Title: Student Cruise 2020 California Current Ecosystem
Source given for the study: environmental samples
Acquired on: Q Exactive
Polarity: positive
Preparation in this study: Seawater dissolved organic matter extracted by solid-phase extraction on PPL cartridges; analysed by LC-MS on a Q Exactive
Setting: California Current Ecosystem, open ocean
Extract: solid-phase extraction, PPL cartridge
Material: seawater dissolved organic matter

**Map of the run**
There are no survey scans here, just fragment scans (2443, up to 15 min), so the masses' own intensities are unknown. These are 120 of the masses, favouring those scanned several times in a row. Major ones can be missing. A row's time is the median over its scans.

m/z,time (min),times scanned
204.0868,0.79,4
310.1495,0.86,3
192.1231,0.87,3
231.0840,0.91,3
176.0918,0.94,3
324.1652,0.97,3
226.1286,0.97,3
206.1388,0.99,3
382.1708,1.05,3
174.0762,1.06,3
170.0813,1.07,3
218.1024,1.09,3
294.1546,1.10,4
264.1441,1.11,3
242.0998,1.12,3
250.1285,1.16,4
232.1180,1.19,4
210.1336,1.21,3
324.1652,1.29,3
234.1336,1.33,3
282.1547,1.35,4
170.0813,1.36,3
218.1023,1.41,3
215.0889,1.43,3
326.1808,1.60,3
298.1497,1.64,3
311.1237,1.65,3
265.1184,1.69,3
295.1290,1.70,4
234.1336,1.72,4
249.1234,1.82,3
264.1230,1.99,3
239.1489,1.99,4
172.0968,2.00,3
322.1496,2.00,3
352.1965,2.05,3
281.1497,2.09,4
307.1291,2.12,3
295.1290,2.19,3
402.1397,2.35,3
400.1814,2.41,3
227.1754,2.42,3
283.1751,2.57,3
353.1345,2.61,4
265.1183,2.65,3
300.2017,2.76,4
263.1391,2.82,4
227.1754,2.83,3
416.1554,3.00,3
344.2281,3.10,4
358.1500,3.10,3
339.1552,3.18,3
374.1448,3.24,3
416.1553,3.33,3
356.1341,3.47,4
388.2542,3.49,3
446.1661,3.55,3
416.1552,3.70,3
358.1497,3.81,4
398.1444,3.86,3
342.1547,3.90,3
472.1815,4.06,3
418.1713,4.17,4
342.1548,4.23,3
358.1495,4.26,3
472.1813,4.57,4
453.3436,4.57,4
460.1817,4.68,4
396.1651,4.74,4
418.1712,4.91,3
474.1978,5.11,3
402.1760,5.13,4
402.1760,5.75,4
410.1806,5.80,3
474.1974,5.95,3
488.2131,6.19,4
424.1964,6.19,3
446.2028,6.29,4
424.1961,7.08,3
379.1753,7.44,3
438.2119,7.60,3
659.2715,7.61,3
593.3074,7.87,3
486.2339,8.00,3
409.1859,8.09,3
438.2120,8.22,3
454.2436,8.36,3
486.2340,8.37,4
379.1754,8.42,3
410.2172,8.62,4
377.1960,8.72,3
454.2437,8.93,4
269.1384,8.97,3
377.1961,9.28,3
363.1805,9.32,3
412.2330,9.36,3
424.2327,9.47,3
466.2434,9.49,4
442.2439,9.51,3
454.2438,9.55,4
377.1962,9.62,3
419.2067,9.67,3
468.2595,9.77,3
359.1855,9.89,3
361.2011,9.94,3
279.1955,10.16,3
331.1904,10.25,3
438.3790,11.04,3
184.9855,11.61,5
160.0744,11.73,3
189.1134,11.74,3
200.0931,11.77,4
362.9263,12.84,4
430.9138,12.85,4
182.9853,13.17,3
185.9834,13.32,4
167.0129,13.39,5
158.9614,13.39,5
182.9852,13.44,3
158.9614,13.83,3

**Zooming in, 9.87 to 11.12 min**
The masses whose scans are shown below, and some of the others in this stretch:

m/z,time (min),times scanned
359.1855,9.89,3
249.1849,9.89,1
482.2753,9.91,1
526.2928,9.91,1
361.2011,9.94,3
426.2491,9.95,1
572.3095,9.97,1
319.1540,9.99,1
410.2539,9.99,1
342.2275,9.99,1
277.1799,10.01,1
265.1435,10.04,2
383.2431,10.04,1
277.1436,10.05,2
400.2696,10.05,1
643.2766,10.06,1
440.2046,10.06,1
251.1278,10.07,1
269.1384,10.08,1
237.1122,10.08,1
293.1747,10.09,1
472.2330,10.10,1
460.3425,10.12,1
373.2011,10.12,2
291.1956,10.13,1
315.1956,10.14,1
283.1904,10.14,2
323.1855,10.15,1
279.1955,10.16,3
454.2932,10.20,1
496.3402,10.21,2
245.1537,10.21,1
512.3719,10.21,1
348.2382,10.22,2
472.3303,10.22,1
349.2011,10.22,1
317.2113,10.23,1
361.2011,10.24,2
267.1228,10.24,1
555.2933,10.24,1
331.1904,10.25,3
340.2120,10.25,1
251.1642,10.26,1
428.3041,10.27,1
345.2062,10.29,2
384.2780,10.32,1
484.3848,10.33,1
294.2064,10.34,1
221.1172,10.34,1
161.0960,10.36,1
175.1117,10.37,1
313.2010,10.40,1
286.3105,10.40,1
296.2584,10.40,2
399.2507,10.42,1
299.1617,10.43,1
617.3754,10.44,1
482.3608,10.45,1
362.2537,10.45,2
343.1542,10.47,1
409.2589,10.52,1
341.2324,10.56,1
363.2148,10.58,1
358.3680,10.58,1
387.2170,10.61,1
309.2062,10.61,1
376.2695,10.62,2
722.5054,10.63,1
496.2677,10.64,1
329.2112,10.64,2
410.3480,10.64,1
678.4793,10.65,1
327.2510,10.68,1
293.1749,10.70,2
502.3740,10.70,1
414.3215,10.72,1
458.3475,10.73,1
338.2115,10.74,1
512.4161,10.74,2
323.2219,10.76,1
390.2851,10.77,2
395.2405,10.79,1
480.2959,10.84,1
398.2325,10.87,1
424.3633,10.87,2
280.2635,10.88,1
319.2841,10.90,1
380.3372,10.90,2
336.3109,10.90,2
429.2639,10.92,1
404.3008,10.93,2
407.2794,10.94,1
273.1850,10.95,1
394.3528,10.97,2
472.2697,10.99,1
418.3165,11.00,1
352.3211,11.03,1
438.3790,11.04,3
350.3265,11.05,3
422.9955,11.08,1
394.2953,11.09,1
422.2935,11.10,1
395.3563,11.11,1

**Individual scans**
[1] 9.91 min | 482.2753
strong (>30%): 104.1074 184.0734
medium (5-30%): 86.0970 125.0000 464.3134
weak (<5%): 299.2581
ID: By mass alone: 104.1074 C5H14NO+, 86.0970 C5H12N+. Formula candidates: C25H40NO8+ 0.55. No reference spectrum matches.

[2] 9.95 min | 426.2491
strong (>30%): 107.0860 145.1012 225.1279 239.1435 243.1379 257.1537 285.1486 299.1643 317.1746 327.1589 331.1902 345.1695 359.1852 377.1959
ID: C22H36NO7+; most likely C22H32O7 as [M+NH4]+. No structure assigned.
Assigned peaks: 107.0860: C8H11+ | 145.1012: C11H13+ | 225.1279: C16H17O+ | 299.1643: C19H23O3+

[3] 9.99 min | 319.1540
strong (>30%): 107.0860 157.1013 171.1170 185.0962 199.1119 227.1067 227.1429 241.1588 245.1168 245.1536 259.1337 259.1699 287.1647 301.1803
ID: The ion is C18H23O5+.
Assigned peaks: 107.0860: C8H11+ | 157.1013: C12H13+ (loss of C6H10O5) | 171.1170: C13H15+ (loss of C5H8O5) | 185.0962: C13H13O+ (loss of C5H10O4) | 199.1119: C14H15O+ (loss of C4H8O4) | 227.1067: C15H15O2+ (loss of C3H8O3) | 227.1429: C16H19O+ (loss of C2H4O4) | 241.1588: C17H21O+ (loss of CH2O4) | 245.1536: C16H21O2+ (loss of C2H2O3) | 259.1337: C16H19O3+ (loss of C2H4O2)

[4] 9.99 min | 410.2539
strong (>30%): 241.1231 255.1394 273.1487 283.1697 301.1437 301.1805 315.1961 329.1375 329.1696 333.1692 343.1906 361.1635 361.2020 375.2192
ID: Best ion formula, uncertain: C22H36NO6+. A better scan would help confirm this.
Assigned peaks: 283.1697: C19H23O2+ | 301.1805: C19H25O3+ | 315.1961: C20H27O3+ | 343.1906: C21H27O4+ | 361.2020: C21H29O5+

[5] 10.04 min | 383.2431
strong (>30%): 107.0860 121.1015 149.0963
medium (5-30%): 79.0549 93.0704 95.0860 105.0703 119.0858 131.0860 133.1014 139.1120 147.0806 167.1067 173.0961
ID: C21H35O6+; most likely C21H34O6 as [M+H]+. No structure assigned.
Assigned peaks: 79.0549: C6H7+ | 93.0704: C7H9+ | 95.0860: C7H11+ | 105.0703: C8H9+ | 107.0860: C8H11+ | 119.0858: C9H11+ | 121.1015: C9H13+ | 131.0860: C10H11+ | 133.1014: C10H13+ | 139.1120: C9H15O+ | 147.0806: C10H11O+ | 149.0963: C10H13O+ | 167.1067: C10H15O2+ | 173.0961: C12H13O+

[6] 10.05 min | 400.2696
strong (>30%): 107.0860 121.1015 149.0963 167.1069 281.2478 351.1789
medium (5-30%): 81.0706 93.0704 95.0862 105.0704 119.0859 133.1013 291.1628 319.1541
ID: Elutes with scan 5, and together they fit one molecule, C21H34O6, as [M+H]+ there and [M+NH4]+ here. The ion is then C21H38NO6+.
Assigned peaks: 81.0706: C6H9+ | 93.0704: C7H9+ | 95.0862: C7H11+ | 105.0704: C8H9+ | 107.0860: C8H11+ | 119.0859: C9H11+ | 121.1015: C9H13+ | 133.1013: C10H13+ | 149.0963: C10H13O+ | 167.1069: C10H15O2+ | 281.2478: C18H33O2+ (loss of C3H5NO4)

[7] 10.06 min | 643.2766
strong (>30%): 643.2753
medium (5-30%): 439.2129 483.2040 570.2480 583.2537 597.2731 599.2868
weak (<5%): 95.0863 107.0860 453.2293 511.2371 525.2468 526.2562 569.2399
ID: Best ion formula, uncertain: C35H39N4O8+. This spectrum alone may not be enough to confirm it.
Assigned peaks: 95.0863: C7H11+ | 107.0860: C8H11+ | 439.2129: C26H31O6+ | 569.2399: C32H33N4O6+ (loss of C3H6O2) | 570.2480: C32H34N4O6+• | 597.2731: C34H37N4O6+ (loss of CH2O2) | 599.2868: C34H39N4O6+ (loss of CO2) | 643.2753: C35H39N4O8+ precursor

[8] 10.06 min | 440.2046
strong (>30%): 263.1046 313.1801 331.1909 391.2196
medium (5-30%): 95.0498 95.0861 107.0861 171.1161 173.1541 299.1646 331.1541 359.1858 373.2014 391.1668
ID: By mass alone: 173.1541 C10H21O2+, 107.0861 C8H11+, 95.0861 C7H11+, 95.0498 C6H7O+. No formula scored well. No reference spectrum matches.

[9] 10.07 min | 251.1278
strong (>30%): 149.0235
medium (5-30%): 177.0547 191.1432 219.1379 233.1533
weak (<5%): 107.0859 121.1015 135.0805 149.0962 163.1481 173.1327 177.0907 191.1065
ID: C14H19O4+; most likely C14H18O4 as [M+H]+. No structure assigned.
Assigned peaks: 149.0235: C8H5O3+ (loss of C6H14O) | 149.0962: C10H13O+ (loss of C4H6O3) | 173.1327: C13H17+ (loss of CH2O4) | 177.0547: C10H9O3+ (loss of C4H10O)

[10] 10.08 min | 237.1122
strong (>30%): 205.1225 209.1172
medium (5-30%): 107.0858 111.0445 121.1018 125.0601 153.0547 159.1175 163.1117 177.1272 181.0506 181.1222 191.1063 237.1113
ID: The ion is C13H17O4+.
Assigned peaks: 107.0858: C8H11+ (loss of C5H6O4) | 111.0445: C6H7O2+ (loss of C7H10O2) | 121.1018: C9H13+ (loss of C4H4O4) | 125.0601: C7H9O2+ (loss of C6H8O2) | 153.0547: C8H9O3+ (loss of C5H8O) | 159.1175: C12H15+ (loss of CH2O4) | 163.1117: C11H15O+ (loss of C2H2O3) | 181.0506: C9H9O4+ (loss of C4H8) | 181.1222: C11H17O2+ (loss of C2O2) | 209.1172: C12H17O3+ (loss of CO) | 237.1113: C13H17O4+ precursor

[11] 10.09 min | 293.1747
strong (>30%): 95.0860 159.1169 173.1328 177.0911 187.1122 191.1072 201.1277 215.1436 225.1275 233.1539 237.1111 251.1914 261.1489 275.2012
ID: The ion is C17H25O4+.
Assigned peaks: 95.0860: C7H11+ (loss of C10H14O4) | 159.1169: C12H15+ (loss of C5H10O4) | 173.1328: C13H17+ (loss of C4H8O4) | 177.0911: C11H13O2+ (loss of C6H12O2) | 187.1122: C13H15O+ (loss of C4H10O3) | 191.1072: C12H15O2+ (loss of C5H10O2) | 201.1277: C14H17O+ (loss of C3H8O3) | 215.1436: C15H19O+ (loss of C2H6O3) | 225.1275: C16H17O+ | 233.1539: C15H21O2+ (loss of C2H4O2) | 261.1489: C16H21O3+ (loss of CH4O)

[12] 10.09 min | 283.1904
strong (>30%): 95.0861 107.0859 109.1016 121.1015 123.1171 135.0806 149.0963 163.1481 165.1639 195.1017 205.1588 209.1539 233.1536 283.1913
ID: C16H27O4+; most likely C16H26O4 as [M+H]+. No structure assigned.
Assigned peaks: 95.0861: C7H11+ (loss of C9H16O4) | 107.0859: C8H11+ (loss of C8H16O4) | 109.1016: C8H13+ (loss of C8H14O4) | 121.1015: C9H13+ (loss of C7H14O4) | 123.1171: C9H15+ (loss of C7H12O4) | 135.0806: C9H11O+ (loss of C7H16O3) | 149.0963: C10H13O+ (loss of C6H14O3) | 163.1481: C12H19+ (loss of C4H8O4) | 165.1639: C12H21+ (loss of C4H6O4) | 195.1017: C11H15O3+ (loss of C5H12O) | 205.1588: C14H21O+ (loss of C2H6O3) | 209.1539: C13H21O2+ (loss of C3H6O2) | 233.1536: C15H21O2+ | 283.1913: C16H27O4+ precursor

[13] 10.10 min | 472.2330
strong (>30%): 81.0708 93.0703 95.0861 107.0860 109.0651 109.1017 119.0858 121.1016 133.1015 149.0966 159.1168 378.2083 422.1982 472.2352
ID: Best ion formula, uncertain: C26H34NO7+.
Assigned peaks: 81.0708: C6H9+ | 93.0703: C7H9+ | 95.0861: C7H11+ | 107.0860: C8H11+ | 109.0651: C7H9O+ | 109.1017: C8H13+ | 119.0858: C9H11+ | 121.1016: C9H13+ | 133.1015: C10H13+ | 149.0966: C10H13O+ | 159.1168: C12H15+ | 378.2083: C24H28NO3+ (loss of C2H6O4) | 422.1982: C25H28NO5+ | 472.2352: C26H34NO7+ precursor

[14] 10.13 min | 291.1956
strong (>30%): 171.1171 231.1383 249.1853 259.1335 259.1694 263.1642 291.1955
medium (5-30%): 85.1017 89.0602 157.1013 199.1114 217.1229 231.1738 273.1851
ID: The ion is C18H27O3+.
Possible structures for C18H26O3 [M+H]+ (probability): Inocoterone acetate, CCC1=C2CCC3(C)C(OC(C)=O)CCC3C2CCC1=O (16%) | C=C1CCCC2(C)CC3(OCC)OC(=O)C(C)=C3CC12C (5%) | C=C1CC23CCC(=O)C(C)(CCC(=O)OC)C2CC1CC3 (3%) | Ecklonialactone A, CCC1OC(=O)CCCCC=CCC=CC2C1CC1OC12 (3%) | none of these (73%)
Assigned peaks: 85.1017: C6H13+ | 157.1013: C12H13+ (loss of C6H14O3) | 171.1171: C13H15+ (loss of C5H12O3) | 217.1229: C14H17O2+ (loss of C4H10O) | 231.1383: C15H19O2+ (loss of C3H8O) | 249.1853: C16H25O2+ (loss of C2H2O) | 259.1694: C17H23O2+ (loss of CH4O) | 263.1642: C16H23O3+ (loss of C2H4) | 273.1851: C18H25O2+ (loss of H2O) | 291.1955: C18H27O3+ precursor

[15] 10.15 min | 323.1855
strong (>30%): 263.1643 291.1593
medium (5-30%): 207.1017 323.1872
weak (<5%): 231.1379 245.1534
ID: C18H27O5+; most likely C18H26O5 as [M+H]+. No structure assigned.
Assigned peaks: 207.1017: C12H15O3+ (loss of C6H12O2) | 263.1643: C16H23O3+ (loss of C2H4O2) | 291.1593: C17H23O4+ (loss of CH4O) | 323.1872: C18H27O5+ precursor

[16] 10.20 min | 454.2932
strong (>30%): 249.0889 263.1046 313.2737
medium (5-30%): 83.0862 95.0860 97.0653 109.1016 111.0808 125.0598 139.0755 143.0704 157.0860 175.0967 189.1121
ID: Fragments are those of a lysophosphatidylethanolamine. Mass fits LPE 16:0, C21H44NO7P, as [M+H]+.
Assigned peaks: 83.0862: C6H11+ | 95.0860: C7H11+ | 97.0653: C6H9O+ | 109.1016: C8H13+ | 111.0808: C7H11O+ | 125.0598: C7H9O2+ | 139.0755: C8H11O2+ | 143.0704: C7H11O3+ | 157.0860: C8H13O3+ | 175.0967: C8H15O4+ | 189.1121: C9H17O4+ | 249.0889: C10H18O5P+

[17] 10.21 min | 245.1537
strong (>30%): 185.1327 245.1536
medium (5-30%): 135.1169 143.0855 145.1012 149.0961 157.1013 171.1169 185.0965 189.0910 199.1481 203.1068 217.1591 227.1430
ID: The ion is C16H21O2+.
Assigned peaks: 135.1169: C10H15+ (loss of C6H6O2) | 143.0855: C11H11+ (loss of C5H10O2) | 145.1012: C11H13+ (loss of C5H8O2) | 149.0961: C10H13O+ (loss of C6H8O) | 157.1013: C12H13+ (loss of C4H8O2) | 171.1169: C13H15+ (loss of C3H6O2) | 185.0965: C13H13O+ (loss of C3H8O) | 185.1327: C14H17+ (loss of C2H4O2) | 189.0910: C12H13O2+ (loss of C4H8) | 199.1481: C15H19+ (loss of CH2O2) | 203.1068: C13H15O2+ (loss of C3H6) | 217.1591: C15H21O+ (loss of CO) | 227.1430: C16H19O+ (loss of H2O) | 245.1536: C16H21O2+ precursor

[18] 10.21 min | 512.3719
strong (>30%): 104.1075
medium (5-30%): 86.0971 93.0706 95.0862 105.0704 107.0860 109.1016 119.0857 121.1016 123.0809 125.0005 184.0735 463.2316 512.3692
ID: C25H55NO7P+; most likely C25H54NO7P as [M+H]+. No structure assigned.
Possible structures for C25H54NO7P [M+H]+ (probability): 1-O-(2-methoxyhexadecyl)-glycerol-3-phosphocholine, CCCCCCCCCCCCCCC(COCC(O)COP(=O)([O-])OCC[N+](C)(C)C)OC (23%) | none of these (77%)
Assigned peaks: 86.0971: C5H12N+ | 93.0706: C7H9+ | 95.0862: C7H11+ | 104.1075: C5H14NO+ | 105.0704: C8H9+ | 107.0860: C8H11+ | 109.1016: C8H13+ | 119.0857: C9H11+ | 121.1016: C9H13+ | 123.0809: C8H11O+ | 125.0005: C2H6O4P+ | 184.0735: C5H15NO4P+ | 512.3692: C25H55NO7P+ precursor

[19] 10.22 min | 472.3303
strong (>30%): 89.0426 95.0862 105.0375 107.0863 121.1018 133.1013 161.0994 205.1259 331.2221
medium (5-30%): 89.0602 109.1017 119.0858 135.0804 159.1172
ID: By mass alone: 159.1172 C12H15+, 135.0804 C9H11O+, 133.1013 C10H13+, 121.1018 C9H13+, 119.0858 C9H11+, 109.1017 C8H13+, 107.0863 C8H11+, 95.0862 C7H11+, 89.0602 C4H9O2+. No formula scored well. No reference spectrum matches.

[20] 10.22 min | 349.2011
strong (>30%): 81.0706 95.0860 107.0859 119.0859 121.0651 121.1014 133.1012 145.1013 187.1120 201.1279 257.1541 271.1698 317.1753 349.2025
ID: The ion is C20H29O5+.
Assigned peaks: 81.0706: C6H9+ | 95.0860: C7H11+ | 107.0859: C8H11+ | 119.0859: C9H11+ | 121.0651: C8H9O+ | 121.1014: C9H13+ | 133.1012: C10H13+ | 145.1013: C11H13+ | 187.1120: C13H15O+ (loss of C7H14O4) | 201.1279: C14H17O+ (loss of C6H12O4) | 257.1541: C17H21O2+ (loss of C3H8O3) | 271.1698: C18H23O2+ (loss of C2H6O3) | 317.1753: C19H25O4+ (loss of CH4O) | 349.2025: C20H29O5+ precursor

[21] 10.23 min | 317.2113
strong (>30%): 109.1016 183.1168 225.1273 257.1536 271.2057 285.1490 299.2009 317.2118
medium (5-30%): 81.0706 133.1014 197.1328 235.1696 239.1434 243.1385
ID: The ion is C20H29O3+.
Assigned peaks: 81.0706: C6H9+ | 109.1016: C8H13+ | 133.1014: C10H13+ (loss of C10H16O3) | 183.1168: C14H15+ (loss of C6H14O3) | 197.1328: C15H17+ (loss of C5H12O3) | 235.1696: C15H23O2+ (loss of C5H6O) | 239.1434: C17H19O+ | 243.1385: C16H19O2+ (loss of C4H10O) | 257.1536: C17H21O2+ (loss of C3H8O) | 271.2057: C19H27O+ (loss of CH2O2) | 299.2009: C20H27O2+ (loss of H2O) | 317.2118: C20H29O3+ precursor

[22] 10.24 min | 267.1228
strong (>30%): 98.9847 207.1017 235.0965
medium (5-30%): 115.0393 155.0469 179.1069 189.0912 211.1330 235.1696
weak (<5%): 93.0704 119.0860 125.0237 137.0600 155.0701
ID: C14H19O5+; most likely C14H18O5 as [M+H]+. No structure assigned.
Assigned peaks: 115.0393: C5H7O3+ (loss of C9H12O2) | 179.1069: C11H15O2+ (loss of C3H4O3) | 189.0912: C12H13O2+ (loss of C2H6O3) | 207.1017: C12H15O3+ (loss of C2H4O2) | 211.1330: C12H19O3+ (loss of C2O2) | 235.0965: C13H15O4+ (loss of CH4O)

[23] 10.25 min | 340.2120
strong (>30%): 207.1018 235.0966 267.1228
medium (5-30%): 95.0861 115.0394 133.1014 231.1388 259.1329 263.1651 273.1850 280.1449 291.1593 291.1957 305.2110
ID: Best ion formula, uncertain: C18H30NO5+. This ion alone may not settle the call.

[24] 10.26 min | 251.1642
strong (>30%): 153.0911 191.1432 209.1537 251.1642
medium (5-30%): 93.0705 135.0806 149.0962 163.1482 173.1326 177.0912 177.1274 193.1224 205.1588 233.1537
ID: C15H23O3+; most likely C15H22O3 as [M+H]+. No structure assigned.
Assigned peaks: 93.0705: C7H9+ (loss of C8H14O3) | 135.0806: C9H11O+ (loss of C6H12O2) | 149.0962: C10H13O+ (loss of C5H10O2) | 153.0911: C9H13O2+ (loss of C6H10O) | 163.1482: C12H19+ (loss of C3H4O3) | 173.1326: C13H17+ (loss of C2H6O3) | 177.0912: C11H13O2+ (loss of C4H10O) | 177.1274: C12H17O+ (loss of C3H6O2) | 191.1432: C13H19O+ (loss of C2H4O2) | 193.1224: C12H17O2+ (loss of C3H6O) | 205.1588: C14H21O+ (loss of CH2O2) | 209.1537: C13H21O2+ (loss of C2H2O) | 233.1537: C15H21O2+ (loss of H2O) | 251.1642: C15H23O3+ precursor

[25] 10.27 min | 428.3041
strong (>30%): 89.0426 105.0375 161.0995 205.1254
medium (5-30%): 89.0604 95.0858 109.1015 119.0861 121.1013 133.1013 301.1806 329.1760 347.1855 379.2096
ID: By mass alone: 133.1013 C10H13+, 121.1013 C9H13+, 119.0861 C9H11+, 109.1015 C8H13+, 95.0858 C7H11+, 89.0604 C4H9O2+. No formula scored well. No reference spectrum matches.

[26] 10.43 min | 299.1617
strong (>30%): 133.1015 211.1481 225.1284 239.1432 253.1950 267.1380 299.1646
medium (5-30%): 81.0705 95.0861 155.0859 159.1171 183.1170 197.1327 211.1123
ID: Best ion formula, uncertain: C19H23O3+.
Assigned peaks: 81.0705: C6H9+ | 95.0861: C7H11+ | 133.1015: C10H13+ (loss of C9H10O3) | 155.0859: C12H11+ (loss of C7H12O3) | 159.1171: C12H15+ (loss of C7H8O3) | 183.1170: C14H15+ (loss of C5H8O3) | 197.1327: C15H17+ (loss of C4H6O3) | 211.1123: C15H15O+ (loss of C4H8O2) | 211.1481: C16H19+ (loss of C3H4O3) | 225.1284: C16H17O+ (loss of C3H6O2) | 239.1432: C17H19O+ (loss of C2H4O2) | 267.1380: C18H19O2+ (loss of CH4O) | 299.1646: C19H23O3+ precursor

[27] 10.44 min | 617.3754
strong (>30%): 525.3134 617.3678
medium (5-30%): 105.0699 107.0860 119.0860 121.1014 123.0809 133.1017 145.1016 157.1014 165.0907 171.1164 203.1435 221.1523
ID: By mass alone: 157.1014 C12H13+, 145.1016 C11H13+, 133.1017 C10H13+, 123.0809 C8H11O+, 121.1014 C9H13+, 119.0860 C9H11+, 107.0860 C8H11+, 105.0699 C8H9+. Formula candidates: C29H53N4O10+ 0.12. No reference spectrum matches.

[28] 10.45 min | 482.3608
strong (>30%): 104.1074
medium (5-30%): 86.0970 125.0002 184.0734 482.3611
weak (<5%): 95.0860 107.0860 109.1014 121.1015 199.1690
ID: Likely the lipid LPC O-16:0 (C24H52NO6P, [M+H]+).
Assigned peaks: 86.0970: C5H12N+ | 104.1074: C5H14NO+ | 125.0002: C2H6O4P+ | 184.0734: C5H15NO4P+ | 199.1690: C12H23O2+ | 482.3611: C24H53NO6P+ precursor

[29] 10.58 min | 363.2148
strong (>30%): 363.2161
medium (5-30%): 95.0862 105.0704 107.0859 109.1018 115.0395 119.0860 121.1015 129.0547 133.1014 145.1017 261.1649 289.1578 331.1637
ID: C19H32NaO5+; most likely C19H32O5 as [M+Na]+. No structure assigned. This ion alone may not settle the call.
Assigned peaks: 95.0862: C7H11+ | 105.0704: C8H9+ | 107.0859: C8H11+ | 109.1018: C8H13+ | 115.0395: C5H7O3+ | 119.0860: C9H11+ | 121.1015: C9H13+ | 129.0547: C6H9O3+ | 133.1014: C10H13+ | 145.1017: C11H13+ | 363.2161: C19H32NaO5+ precursor

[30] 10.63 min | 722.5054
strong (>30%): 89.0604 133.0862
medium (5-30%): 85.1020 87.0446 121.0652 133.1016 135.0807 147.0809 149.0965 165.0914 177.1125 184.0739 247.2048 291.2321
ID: C37H72NO12+; most likely C37H68O12 as [M+NH4]+. No structure assigned.
Possible structures for C37H68O12 [M+NH4]+ (probability): CCCCCCCCCc1ccc(OCCOCCOCCOCCOCCOCCOCCOCCOCCOCCOCCO)cc1 (26%) | CCCCCCC(C)(C)c1ccc(OCCOCCOCCOCCOCCOCCOCCOCCOCCOCCOCCO)cc1 (8%) | none of these (66%)
Assigned peaks: 85.1020: C6H13+ | 87.0446: C4H7O2+ | 89.0604: C4H9O2+ | 121.0652: C8H9O+ | 133.0862: C6H13O3+ | 133.1016: C10H13+ | 135.0807: C9H11O+ | 147.0809: C10H11O+ | 149.0965: C10H13O+ | 165.0914: C10H13O2+ | 177.1125: C8H17O4+ | 291.2321: C19H31O2+

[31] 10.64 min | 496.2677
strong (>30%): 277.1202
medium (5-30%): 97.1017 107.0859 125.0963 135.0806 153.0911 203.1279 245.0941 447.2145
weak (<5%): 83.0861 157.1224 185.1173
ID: C23H43ClNO8+; most likely C23H39ClO8 as [M+NH4]+. No structure assigned.
Assigned peaks: 83.0861: C6H11+ | 97.1017: C7H13+ | 107.0859: C8H11+ | 125.0963: C8H13O+ | 135.0806: C9H11O+ | 153.0911: C9H13O2+ | 203.1279: C10H19O4+ | 245.0941: C12H18ClO3+ | 277.1202: C13H22ClO4+

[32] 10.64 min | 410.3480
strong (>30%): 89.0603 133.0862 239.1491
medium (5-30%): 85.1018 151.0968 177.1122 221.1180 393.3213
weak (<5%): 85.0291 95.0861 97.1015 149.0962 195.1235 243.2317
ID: Tentatively 2-[2-[2-[2-(2-undecoxyethoxy)ethoxy]ethoxy]ethoxy]ethanol, CCCCCCCCCCCOCCOCCOCCOCCOCCO or a related isomer (C21H44O6, [M+NH4]+). Class: Organooxygen compounds.
Assigned peaks: 85.0291: C4H5O2+ | 85.1018: C6H13+ | 151.0968: C6H15O4+ | 195.1235: C8H19O5+ | 239.1491: C10H23O6+ (loss of C11H25N) | 393.3213: C21H45O6+ (loss of NH3)

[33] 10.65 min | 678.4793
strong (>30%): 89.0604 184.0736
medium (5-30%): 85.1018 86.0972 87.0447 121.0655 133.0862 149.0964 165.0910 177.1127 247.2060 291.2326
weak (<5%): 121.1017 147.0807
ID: By mass alone: 149.0964 C10H13O+, 133.0862 C6H13O3+, 121.0655 C8H9O+, 89.0604 C4H9O2+, 87.0447 C4H7O2+, 86.0972 C5H12N+, 85.1018 C6H13+. No formula scored well. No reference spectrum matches.

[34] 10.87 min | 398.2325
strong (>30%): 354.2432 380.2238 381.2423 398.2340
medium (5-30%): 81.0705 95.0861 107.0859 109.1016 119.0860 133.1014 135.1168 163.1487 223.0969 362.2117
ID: The ion is C24H32NO4+.
Assigned peaks: 81.0705: C6H9+ | 95.0861: C7H11+ | 107.0859: C8H11+ | 109.1016: C8H13+ | 119.0860: C9H11+ | 133.1014: C10H13+ | 135.1168: C10H15+ | 163.1487: C12H19+ | 223.0969: C12H15O4+ (loss of C12H17N) | 354.2432: C23H32NO2+ (loss of CO2) | 362.2117: C24H28NO2+ (loss of 2 H2O) | 380.2238: C24H30NO3+ (loss of H2O) | 398.2340: C24H32NO4+ precursor

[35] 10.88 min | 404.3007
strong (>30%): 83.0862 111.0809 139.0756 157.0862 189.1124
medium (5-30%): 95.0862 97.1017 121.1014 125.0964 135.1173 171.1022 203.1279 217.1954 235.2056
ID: C21H42NO6+; most likely C21H38O6 as [M+NH4]+. No structure assigned.
Assigned peaks: 83.0862: C6H11+ | 95.0862: C7H11+ | 97.1017: C7H13+ | 111.0809: C7H11O+ | 121.1014: C9H13+ | 125.0964: C8H13O+ | 135.1173: C10H15+ | 139.0756: C8H11O2+ | 157.0862: C8H13O3+ | 171.1022: C9H15O3+ | 189.1124: C9H17O4+ | 203.1279: C10H19O4+ | 217.1954: C16H25+

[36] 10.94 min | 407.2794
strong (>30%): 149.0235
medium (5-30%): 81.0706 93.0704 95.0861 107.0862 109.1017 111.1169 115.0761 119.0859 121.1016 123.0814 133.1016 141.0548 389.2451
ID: C24H39O5+; most likely C24H38O5 as [M+H]+. No structure assigned.
Assigned peaks: 81.0706: C6H9+ | 93.0704: C7H9+ | 95.0861: C7H11+ | 107.0862: C8H11+ | 109.1017: C8H13+ | 111.1169: C8H15+ | 115.0761: C6H11O2+ | 119.0859: C9H11+ | 121.1016: C9H13+ | 123.0814: C8H11O+ | 133.1016: C10H13+ | 141.0548: C7H9O3+ | 149.0235: C8H5O3+

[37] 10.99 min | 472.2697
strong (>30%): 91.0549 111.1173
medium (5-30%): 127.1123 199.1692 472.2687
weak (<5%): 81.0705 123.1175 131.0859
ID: Tentatively CC(C)C(=O)OCC(C)(C)C(OC(=O)c1ccccc1C(=O)OCc1ccccc1)C(C)C or a related isomer (C27H34O6, [M+NH4]+).
Assigned peaks: 81.0705: C6H9+ | 91.0549: C7H7+ | 111.1173: C8H15+ | 127.1123: C8H15O+ | 199.1692: C12H23O2+ | 472.2687: C27H38NO6+ precursor

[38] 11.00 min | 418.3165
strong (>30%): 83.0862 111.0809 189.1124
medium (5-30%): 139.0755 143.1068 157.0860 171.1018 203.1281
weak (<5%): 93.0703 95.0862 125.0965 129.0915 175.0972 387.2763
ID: C22H44NO6+; most likely C22H40O6 as [M+NH4]+. No structure assigned.
Assigned peaks: 83.0862: C6H11+ | 95.0862: C7H11+ | 111.0809: C7H11O+ | 125.0965: C8H13O+ | 129.0915: C7H13O2+ | 139.0755: C8H11O2+ | 143.1068: C8H15O2+ | 157.0860: C8H13O3+ | 171.1018: C9H15O3+ | 189.1124: C9H17O4+ | 203.1281: C10H19O4+

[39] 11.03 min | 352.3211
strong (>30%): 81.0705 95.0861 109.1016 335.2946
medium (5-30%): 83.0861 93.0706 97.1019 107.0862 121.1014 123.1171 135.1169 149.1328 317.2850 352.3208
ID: A weak lead: FA 22:3, C22H38O2, [M+NH4]+.
Assigned peaks: 81.0705: C6H9+ | 83.0861: C6H11+ | 93.0706: C7H9+ | 95.0861: C7H11+ | 97.1019: C7H13+ | 107.0862: C8H11+ | 109.1016: C8H13+ | 121.1014: C9H13+ | 123.1171: C9H15+ | 135.1169: C10H15+ | 149.1328: C11H17+ | 317.2850: C22H37O+ (loss of H2O + NH3) | 335.2946: C22H39O2+ (loss of NH3) | 352.3208: C22H42NO2+ precursor

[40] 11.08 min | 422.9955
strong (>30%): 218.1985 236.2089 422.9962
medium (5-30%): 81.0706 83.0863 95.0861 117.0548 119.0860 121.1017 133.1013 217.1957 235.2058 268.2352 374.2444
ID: By mass alone: 133.1013 C10H13+, 121.1017 C9H13+, 119.0860 C9H11+, 117.0548 C5H9O3+, 95.0861 C7H11+, 81.0706 C6H9+. No formula scored well. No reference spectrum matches.

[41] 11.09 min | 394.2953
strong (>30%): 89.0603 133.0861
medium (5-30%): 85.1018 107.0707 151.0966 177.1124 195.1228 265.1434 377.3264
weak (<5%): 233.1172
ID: Best ion formula, uncertain: C23H40NO4+.
Assigned peaks: 85.1018: C6H13+ | 107.0707: C4H11O3+ | 151.0966: C6H15O4+ | 265.1434: C15H21O4+ (loss of C8H19N)

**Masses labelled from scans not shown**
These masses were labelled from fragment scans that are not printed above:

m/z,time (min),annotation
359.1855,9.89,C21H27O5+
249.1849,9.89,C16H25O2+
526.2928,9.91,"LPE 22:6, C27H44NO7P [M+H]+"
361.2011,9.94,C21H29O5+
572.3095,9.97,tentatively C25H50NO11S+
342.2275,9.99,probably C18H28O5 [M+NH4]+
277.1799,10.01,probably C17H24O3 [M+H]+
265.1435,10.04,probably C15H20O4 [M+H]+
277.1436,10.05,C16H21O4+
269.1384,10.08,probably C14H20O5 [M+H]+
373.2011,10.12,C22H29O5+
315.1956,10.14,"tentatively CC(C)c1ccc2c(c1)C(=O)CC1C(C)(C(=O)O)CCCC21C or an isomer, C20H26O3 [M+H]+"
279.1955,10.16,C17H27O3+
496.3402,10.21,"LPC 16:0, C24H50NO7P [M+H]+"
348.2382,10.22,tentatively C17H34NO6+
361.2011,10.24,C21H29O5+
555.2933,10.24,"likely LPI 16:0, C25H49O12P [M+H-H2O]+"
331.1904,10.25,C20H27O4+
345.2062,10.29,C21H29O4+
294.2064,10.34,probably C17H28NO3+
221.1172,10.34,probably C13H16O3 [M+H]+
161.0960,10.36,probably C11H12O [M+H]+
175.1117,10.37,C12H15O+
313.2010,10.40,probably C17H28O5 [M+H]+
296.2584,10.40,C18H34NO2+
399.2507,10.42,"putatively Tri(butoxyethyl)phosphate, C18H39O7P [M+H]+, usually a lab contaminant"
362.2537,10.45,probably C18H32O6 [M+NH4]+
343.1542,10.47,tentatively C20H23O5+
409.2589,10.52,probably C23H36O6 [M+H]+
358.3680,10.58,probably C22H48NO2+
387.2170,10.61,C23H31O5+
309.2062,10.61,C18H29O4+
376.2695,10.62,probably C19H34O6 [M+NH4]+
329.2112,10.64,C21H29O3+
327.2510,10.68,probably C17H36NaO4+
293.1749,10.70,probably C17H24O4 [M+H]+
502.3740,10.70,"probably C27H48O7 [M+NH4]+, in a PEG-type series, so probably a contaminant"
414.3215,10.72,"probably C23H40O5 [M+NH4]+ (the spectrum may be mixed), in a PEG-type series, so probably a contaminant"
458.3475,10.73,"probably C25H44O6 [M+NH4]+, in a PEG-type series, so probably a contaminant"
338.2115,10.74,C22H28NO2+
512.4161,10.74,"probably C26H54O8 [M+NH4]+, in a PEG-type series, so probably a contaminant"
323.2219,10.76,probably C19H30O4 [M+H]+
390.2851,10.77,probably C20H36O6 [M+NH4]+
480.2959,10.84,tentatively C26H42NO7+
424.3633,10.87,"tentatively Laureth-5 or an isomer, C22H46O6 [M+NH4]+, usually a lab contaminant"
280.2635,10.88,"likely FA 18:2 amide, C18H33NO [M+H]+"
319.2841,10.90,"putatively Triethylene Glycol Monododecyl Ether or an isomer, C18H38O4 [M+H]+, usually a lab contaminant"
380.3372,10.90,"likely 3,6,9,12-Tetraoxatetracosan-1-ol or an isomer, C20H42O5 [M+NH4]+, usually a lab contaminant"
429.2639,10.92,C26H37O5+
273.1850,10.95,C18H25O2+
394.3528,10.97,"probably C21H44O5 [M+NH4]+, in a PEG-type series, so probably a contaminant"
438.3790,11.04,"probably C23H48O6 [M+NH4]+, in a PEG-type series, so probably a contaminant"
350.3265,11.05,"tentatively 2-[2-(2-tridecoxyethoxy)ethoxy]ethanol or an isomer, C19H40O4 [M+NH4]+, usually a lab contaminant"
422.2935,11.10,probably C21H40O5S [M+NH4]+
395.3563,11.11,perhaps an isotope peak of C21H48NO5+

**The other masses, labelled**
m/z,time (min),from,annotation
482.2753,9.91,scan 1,unknown
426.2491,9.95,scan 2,probably C22H32O7 [M+NH4]+
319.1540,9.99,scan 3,C18H23O5+
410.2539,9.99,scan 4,tentatively C22H36NO6+
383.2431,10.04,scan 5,probably C21H34O6 [M+H]+
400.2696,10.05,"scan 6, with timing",probably [M+NH4]+ of the molecule that gives 383.2431 (C21H34O6)
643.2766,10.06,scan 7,tentatively C35H39N4O8+
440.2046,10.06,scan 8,unknown
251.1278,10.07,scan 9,probably C14H18O4 [M+H]+
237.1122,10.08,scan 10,C13H17O4+
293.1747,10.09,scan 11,C17H25O4+
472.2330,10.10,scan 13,tentatively C26H34NO7+
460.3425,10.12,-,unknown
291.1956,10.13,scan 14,C18H27O3+
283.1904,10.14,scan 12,probably C16H26O4 [M+H]+
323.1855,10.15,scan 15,probably C18H26O5 [M+H]+
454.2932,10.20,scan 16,"LPE 16:0, C21H44NO7P [M+H]+"
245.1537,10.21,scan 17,C16H21O2+
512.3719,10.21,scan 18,probably C25H54NO7P [M+H]+
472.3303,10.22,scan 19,unknown
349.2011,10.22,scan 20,C20H29O5+
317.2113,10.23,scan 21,C20H29O3+
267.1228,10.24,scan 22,probably C14H18O5 [M+H]+
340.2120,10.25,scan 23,tentatively C18H30NO5+
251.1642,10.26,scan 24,probably C15H22O3 [M+H]+
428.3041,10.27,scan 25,unknown
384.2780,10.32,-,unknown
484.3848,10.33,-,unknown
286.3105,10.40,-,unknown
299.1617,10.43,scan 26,tentatively C19H23O3+
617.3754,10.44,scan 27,unknown
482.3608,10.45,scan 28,"likely LPC O-16:0, C24H52NO6P [M+H]+"
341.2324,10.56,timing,probably [M+H]+ of the molecule that gives 363.2148 (C19H32O5)
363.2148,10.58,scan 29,probably C19H32O5 [M+Na]+
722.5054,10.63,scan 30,"probably C37H68O12 [M+NH4]+, in a PEG-type series, so probably a contaminant"
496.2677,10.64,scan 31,probably C23H39ClO8 [M+NH4]+
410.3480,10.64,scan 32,"tentatively 2-[2-[2-[2-(2-undecoxyethoxy)ethoxy]ethoxy]ethoxy]ethanol or an isomer, C21H44O6 [M+NH4]+, usually a lab contaminant"
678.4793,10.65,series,"probably a PEG-type polymer or detergent, one of a series with steps of C2H4O"
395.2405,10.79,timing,probably [M+Na]+ of the molecule that gives 390.2851 (C20H36O6)
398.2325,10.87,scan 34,C24H32NO4+
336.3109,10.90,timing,"probably [M+NH4]+ of the molecule that gives 319.2841 (putatively Triethylene Glycol Monododecyl Ether or an isomer), usually a lab contaminant"
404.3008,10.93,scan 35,probably C21H38O6 [M+NH4]+
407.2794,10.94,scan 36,probably C24H38O5 [M+H]+
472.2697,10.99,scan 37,"tentatively CC(C)C(=O)OCC(C)(C)C(OC(=O)c1ccccc1C(=O)OCc1ccccc1)C(C)C or an isomer, C27H34O6 [M+NH4]+, usually a lab contaminant"
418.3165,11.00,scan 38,probably C22H40O6 [M+NH4]+
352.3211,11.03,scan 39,"tentatively FA 22:3, C22H38O2 [M+NH4]+"
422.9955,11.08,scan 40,unknown
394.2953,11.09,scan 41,tentatively C23H40NO4+

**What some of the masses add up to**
- At 10.04 min, 2 masses probably come from one molecule, C21H34O6: 383.2431 [M+H]+ and 400.2696 [M+NH4]+.
- At 10.58 min, 2 masses probably come from one molecule, C19H32O5: 363.2148 [M+Na]+ and 341.2324 [M+H]+.
- At 10.77 min, 2 masses probably come from one molecule, C20H36O6: 390.2851 [M+NH4]+ and 395.2405 [M+Na]+.
- At 10.90 min, 2 masses probably come from one molecule, putatively Triethylene Glycol Monododecyl Ether or an isomer (C18H38O4), usually a lab contaminant: 319.2841 [M+H]+ and 336.3109 [M+NH4]+.